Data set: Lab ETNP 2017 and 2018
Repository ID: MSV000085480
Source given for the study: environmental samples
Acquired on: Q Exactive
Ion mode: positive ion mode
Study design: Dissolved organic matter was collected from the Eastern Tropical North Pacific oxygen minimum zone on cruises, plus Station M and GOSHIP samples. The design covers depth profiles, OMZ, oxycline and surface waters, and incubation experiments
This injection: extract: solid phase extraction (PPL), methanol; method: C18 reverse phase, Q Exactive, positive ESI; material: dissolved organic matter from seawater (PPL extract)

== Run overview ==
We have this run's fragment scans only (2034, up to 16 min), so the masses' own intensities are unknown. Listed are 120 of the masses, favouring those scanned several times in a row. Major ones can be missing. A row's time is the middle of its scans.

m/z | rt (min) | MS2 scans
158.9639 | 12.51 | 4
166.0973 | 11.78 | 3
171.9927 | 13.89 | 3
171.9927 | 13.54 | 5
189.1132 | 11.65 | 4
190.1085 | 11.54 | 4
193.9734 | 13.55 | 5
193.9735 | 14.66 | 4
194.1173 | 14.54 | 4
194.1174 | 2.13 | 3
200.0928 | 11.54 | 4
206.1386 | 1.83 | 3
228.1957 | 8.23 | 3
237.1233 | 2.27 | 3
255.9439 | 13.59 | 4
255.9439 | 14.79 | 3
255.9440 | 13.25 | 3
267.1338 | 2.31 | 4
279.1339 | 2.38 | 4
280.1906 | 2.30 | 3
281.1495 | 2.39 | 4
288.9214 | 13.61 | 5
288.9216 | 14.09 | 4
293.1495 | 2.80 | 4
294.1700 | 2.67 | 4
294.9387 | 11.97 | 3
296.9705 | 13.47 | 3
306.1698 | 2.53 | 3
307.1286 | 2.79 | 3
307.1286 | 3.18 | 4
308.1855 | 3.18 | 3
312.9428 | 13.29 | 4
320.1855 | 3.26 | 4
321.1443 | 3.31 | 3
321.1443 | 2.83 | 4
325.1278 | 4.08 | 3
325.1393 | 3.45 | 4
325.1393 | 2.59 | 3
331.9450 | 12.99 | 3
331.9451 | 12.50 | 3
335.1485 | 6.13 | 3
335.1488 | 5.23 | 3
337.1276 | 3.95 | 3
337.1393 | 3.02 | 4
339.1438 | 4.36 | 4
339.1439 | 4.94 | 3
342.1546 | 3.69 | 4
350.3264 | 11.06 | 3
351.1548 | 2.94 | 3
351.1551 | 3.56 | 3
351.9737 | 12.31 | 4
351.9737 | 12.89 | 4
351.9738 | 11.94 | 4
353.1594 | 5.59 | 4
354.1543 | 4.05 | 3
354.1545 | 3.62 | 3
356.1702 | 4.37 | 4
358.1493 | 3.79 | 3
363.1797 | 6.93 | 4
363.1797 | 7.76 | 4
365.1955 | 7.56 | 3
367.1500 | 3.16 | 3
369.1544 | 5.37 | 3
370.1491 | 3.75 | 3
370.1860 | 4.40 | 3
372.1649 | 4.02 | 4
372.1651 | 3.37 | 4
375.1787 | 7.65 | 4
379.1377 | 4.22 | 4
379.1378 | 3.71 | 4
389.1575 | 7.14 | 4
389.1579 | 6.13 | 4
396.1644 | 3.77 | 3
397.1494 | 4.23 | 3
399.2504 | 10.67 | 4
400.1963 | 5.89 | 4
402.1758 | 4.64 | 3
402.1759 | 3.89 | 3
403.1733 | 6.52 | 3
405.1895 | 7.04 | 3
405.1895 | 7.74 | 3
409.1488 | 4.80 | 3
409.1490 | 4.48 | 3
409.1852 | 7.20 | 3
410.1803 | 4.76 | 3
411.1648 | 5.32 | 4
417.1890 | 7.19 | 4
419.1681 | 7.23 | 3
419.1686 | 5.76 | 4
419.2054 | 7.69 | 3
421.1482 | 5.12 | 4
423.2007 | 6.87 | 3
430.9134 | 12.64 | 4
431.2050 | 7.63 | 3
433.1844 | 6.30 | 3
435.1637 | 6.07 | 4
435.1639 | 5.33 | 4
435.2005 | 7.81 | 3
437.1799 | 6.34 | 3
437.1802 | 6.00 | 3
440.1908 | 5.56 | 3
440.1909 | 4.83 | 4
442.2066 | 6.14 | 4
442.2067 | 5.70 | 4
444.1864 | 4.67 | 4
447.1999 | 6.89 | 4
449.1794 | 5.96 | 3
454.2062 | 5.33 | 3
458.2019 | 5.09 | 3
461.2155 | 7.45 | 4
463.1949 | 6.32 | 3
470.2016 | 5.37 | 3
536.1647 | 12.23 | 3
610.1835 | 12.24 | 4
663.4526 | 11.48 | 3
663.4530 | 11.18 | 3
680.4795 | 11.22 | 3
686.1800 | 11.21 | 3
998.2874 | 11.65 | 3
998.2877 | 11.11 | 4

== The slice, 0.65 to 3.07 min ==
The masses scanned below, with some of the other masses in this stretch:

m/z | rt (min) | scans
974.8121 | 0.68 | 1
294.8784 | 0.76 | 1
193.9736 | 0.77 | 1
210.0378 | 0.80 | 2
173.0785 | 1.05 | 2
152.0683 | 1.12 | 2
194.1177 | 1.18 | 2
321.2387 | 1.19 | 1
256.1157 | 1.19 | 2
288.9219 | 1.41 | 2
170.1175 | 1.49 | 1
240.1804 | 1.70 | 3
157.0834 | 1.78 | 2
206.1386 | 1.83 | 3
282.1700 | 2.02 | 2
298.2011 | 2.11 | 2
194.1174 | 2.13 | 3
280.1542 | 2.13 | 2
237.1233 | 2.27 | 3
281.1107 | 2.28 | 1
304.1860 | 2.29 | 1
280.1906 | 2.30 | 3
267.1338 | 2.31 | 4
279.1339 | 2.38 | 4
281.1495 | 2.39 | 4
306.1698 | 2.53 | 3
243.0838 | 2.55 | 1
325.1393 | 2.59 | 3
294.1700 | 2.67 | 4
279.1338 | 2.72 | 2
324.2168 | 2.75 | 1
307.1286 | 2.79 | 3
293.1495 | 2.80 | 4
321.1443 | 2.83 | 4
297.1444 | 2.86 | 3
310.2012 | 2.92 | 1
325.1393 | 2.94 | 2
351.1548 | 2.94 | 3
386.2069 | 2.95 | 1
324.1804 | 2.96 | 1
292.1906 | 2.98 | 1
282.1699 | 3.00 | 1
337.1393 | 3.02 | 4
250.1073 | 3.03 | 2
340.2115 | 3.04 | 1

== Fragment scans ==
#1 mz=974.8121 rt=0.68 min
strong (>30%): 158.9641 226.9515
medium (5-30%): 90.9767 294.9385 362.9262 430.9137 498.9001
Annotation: Reads as salt cluster ion.

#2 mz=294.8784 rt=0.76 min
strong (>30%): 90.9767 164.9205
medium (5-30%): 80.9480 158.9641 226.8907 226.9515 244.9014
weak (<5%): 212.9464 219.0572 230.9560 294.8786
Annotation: Reads as inorganic or metal-containing ion.

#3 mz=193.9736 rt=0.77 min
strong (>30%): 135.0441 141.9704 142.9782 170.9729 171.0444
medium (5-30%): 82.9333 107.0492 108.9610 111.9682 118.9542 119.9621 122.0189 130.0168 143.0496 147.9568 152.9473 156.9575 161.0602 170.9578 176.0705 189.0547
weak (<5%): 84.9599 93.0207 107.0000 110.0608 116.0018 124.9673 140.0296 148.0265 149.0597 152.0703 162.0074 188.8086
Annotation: Reads as inorganic or metal-containing ion. This scan alone may not settle the call.

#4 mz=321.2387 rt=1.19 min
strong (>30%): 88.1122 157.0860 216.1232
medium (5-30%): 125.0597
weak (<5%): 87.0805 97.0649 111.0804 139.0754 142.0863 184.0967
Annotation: Formula candidates: C15H33N2O5+ 0.17. Small ions: 157.0860 C8H13O3+, 88.1122 C5H14N+.

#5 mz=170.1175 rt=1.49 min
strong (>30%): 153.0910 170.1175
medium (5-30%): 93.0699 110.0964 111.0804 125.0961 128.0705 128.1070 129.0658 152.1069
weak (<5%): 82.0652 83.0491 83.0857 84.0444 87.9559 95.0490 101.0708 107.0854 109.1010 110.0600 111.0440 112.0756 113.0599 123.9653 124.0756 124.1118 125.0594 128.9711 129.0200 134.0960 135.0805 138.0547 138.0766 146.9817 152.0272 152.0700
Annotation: Likely formula C9H15NO2 ([M+H]+, ion C9H16NO2+).
Annotated peaks:
- 82.0652 = C5H8N+
- 93.0699 = C7H9+
- 95.0490 = C6H7O+
- 110.0600 = C6H8NO+
- 110.0964 = C7H12N+
- 111.0440 = C6H7O2+
- 111.0804 = C7H11O+
- 112.0756 = C6H10NO+
- 113.0599 = C6H9O2+
- 124.0756 = C7H10NO+
- 125.0961 = C8H13O+
- 128.0705 = C6H10NO2+
- 128.1070 = C7H14NO+
- 134.0960 = C9H12N+
- 135.0805 = C9H11O+
- 152.1069 = C9H14NO+
- 153.0910 = C9H13O2+
- 170.1175 = C9H16NO2+ precursor

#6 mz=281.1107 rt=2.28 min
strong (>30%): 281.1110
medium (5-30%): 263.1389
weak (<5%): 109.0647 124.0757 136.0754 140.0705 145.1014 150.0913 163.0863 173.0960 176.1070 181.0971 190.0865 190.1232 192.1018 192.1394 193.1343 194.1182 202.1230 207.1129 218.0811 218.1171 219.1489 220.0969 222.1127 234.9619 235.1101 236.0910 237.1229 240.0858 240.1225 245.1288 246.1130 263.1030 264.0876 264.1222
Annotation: Small ions: 150.0913 C9H12NO+, 140.0705 C7H10NO2+, 136.0754 C8H10NO+, 124.0757 C7H10NO+, 109.0647 C7H9O+.

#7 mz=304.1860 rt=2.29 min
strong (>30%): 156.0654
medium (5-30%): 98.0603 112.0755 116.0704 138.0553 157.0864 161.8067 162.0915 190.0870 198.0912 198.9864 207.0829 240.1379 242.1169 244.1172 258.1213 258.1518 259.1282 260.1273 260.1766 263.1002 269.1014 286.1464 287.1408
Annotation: Formula candidates: C13H26N3O5+ 0.13. Neutral losses: C2H7N to 259.1282. Small ions: 157.0864 C8H13O3+, 156.0654 C7H10NO3+, 116.0704 C5H10NO2+, 112.0755 C6H10NO+, 98.0603 C5H8NO+.

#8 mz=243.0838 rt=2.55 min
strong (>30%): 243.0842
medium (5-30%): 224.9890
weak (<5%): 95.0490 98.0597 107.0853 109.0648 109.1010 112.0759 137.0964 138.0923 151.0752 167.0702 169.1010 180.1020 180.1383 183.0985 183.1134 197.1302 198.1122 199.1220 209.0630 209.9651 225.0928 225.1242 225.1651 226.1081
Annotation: Tentative composition C9H16NaO6+. Another ion of the same compound would help confirm this.

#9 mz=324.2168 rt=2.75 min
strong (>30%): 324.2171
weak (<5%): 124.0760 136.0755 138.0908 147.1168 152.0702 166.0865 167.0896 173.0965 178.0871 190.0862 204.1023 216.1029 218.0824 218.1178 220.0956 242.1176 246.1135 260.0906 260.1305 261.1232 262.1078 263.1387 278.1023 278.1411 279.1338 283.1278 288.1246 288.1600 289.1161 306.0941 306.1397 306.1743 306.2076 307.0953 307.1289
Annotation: Tentative composition C18H30NO4+.

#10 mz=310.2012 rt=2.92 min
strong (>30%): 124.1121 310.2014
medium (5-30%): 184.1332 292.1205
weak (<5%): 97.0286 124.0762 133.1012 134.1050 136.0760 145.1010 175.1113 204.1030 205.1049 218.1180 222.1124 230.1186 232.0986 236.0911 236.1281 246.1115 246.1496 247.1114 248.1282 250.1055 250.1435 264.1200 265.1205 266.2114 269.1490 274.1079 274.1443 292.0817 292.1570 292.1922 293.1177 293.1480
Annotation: Likely formula C17H27NO4 ([M+H]+, ion C17H28NO4+).
Annotated peaks:
- 124.1121 = C8H14N+
- 184.1332 = C10H18NO2+
- 250.1435 = C14H20NO3+
- 266.2114 = C16H28NO2+
- 310.2014 = C17H28NO4+ precursor

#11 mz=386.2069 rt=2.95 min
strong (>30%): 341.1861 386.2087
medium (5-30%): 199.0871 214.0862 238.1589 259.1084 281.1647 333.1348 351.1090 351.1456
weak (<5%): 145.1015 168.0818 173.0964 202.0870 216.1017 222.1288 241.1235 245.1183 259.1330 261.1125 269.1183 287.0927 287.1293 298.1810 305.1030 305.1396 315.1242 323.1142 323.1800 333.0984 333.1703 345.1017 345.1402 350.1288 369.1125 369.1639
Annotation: Likely formula C21H27N3O4 ([M+H]+, ion C21H28N3O4+).
Annotated peaks:
- 173.0964 = C12H13O+
- 199.0871 = C12H11N2O+
- 214.0862 = C13H12NO2+
- 216.1017 = C13H14NO2+
- 238.1589 = C17H20N+
- 259.1084 = C14H15N2O3+
- 281.1647 = C18H21N2O+
- 298.1810 = C19H24NO2+
- 341.1861 = C20H25N2O3+
- 386.2087 = C21H28N3O4+ precursor

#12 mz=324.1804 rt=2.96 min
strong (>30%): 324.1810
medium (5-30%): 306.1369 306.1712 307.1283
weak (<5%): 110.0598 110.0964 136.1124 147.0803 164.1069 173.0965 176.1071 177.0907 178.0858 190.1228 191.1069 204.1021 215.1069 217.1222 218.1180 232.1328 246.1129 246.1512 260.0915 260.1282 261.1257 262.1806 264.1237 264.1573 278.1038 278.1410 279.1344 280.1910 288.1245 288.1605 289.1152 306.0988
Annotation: Tentative composition C17H26NO5+.

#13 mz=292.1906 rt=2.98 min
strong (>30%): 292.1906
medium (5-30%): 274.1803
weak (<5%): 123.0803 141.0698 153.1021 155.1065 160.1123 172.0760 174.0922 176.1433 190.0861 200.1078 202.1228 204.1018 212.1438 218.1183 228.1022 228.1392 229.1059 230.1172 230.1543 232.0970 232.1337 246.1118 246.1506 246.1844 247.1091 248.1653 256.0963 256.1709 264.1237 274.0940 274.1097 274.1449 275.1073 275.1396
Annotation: Appears at about the same time as scan 10, and the two masses fit one molecule, C17H27NO4, as [M+H]+ there and [M+H-H2O]+ here. That would make the ion C17H26NO3+.
Annotated peaks:
- 123.0803 = C8H11O+
- 141.0698 = C11H9+
- 155.1065 = C9H15O2+
- 160.1123 = C11H14N+
- 174.0922 = C11H12NO+
- 176.1433 = C12H18N+
- 190.0861 = C11H12NO2+
- 202.1228 = C13H16NO+
- 204.1018 = C12H14NO2+
- 212.1438 = C15H18N+
- 218.1183 = C13H16NO2+
- 228.1392 = C15H18NO+
- 230.1172 = C14H16NO2+
- 230.1543 = C15H20NO+
- 232.1337 = C14H18NO2+
- 246.1844 = C16H24NO+
- 248.1653 = C15H22NO2+
- 274.1803 = C17H24NO2+
- 292.1906 = C17H26NO3+ precursor

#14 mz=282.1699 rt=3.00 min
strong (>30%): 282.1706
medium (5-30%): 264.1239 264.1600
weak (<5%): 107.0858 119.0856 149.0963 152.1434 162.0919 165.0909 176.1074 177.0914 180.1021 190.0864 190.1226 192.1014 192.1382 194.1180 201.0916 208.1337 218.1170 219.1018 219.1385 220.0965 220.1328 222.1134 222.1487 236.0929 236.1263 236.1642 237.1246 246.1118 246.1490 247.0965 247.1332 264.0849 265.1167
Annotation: Tentative composition C15H24NO4+.
Annotated peaks:
- 107.0858 = C8H11+
- 119.0856 = C9H11+
- 149.0963 = C10H13O+
- 152.1434 = C10H18N+
- 162.0919 = C10H12NO+
- 165.0909 = C10H13O2+
- 176.1074 = C11H14NO+
- 177.0914 = C11H13O2+
- 180.1021 = C10H14NO2+
- 190.1226 = C12H16NO+
- 192.1014 = C11H14NO2+
- 192.1382 = C12H18NO+
- 194.1180 = C11H16NO2+
- 201.0916 = C13H13O2+
- 208.1337 = C12H18NO2+
- 218.1170 = C13H16NO2+
- 219.1018 = C13H15O3+
- 219.1385 = C14H19O2+
- 220.0965 = C12H14NO3+
- 220.1328 = C13H18NO2+
- 222.1134 = C12H16NO3+
- 222.1487 = C13H20NO2+
- 236.1642 = C14H22NO2+
- 246.1490 = C15H20NO2+
- 247.1332 = C15H19O3+
- 264.1600 = C15H22NO3+
- 282.1706 = C15H24NO4+ precursor

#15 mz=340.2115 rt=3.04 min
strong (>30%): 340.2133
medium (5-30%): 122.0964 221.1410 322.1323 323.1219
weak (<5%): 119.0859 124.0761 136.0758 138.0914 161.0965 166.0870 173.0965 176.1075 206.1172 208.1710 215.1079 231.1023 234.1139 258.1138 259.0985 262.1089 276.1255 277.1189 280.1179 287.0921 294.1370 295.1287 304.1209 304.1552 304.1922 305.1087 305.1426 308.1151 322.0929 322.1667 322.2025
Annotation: Tentative composition C18H30NO5+.

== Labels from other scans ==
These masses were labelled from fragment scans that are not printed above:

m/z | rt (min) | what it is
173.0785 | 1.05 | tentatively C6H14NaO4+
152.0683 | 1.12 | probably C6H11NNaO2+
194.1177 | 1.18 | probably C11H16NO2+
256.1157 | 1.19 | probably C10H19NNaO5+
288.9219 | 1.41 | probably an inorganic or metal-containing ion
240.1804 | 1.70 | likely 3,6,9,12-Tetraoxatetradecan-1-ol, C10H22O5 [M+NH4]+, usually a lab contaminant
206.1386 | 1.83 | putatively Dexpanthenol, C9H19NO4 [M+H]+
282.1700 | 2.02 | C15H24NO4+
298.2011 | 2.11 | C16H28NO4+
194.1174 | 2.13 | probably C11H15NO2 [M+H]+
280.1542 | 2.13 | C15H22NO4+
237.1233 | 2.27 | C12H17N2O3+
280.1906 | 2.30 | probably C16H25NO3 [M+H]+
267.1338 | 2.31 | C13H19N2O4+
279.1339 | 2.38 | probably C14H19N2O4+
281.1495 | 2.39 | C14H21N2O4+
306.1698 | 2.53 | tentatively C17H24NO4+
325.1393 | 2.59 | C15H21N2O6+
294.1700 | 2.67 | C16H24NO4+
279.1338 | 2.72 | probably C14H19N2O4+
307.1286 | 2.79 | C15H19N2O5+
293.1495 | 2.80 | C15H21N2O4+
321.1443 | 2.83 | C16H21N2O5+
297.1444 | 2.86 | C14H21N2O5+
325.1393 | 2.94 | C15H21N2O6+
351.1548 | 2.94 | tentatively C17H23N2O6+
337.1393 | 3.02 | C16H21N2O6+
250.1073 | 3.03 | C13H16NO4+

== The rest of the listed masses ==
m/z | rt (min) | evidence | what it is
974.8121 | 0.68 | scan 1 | probably a salt cluster ion
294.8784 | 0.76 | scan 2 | probably an inorganic or metal-containing ion
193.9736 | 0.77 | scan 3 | probably an inorganic or metal-containing ion
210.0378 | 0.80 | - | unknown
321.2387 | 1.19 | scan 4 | unknown
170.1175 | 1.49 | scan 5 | probably C9H15NO2 [M+H]+
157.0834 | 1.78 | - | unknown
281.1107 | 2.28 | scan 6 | unknown
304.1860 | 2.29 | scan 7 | unknown
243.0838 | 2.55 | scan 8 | tentatively C9H16NaO6+
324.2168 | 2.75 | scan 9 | tentatively C18H30NO4+
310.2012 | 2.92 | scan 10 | probably C17H27NO4 [M+H]+
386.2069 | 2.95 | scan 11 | probably C21H27N3O4 [M+H]+
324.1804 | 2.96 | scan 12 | tentatively C17H26NO5+
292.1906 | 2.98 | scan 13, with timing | probably [M+H-H2O]+ of the molecule that gives 310.2012 (C17H27NO4)
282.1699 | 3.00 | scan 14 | tentatively C15H24NO4+
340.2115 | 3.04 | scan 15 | tentatively C18H30NO5+

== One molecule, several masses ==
- At 2.92 min, 2 masses probably come from one molecule, C17H27NO4: 310.2012 [M+H]+ and 292.1906 [M+H-H2O]+.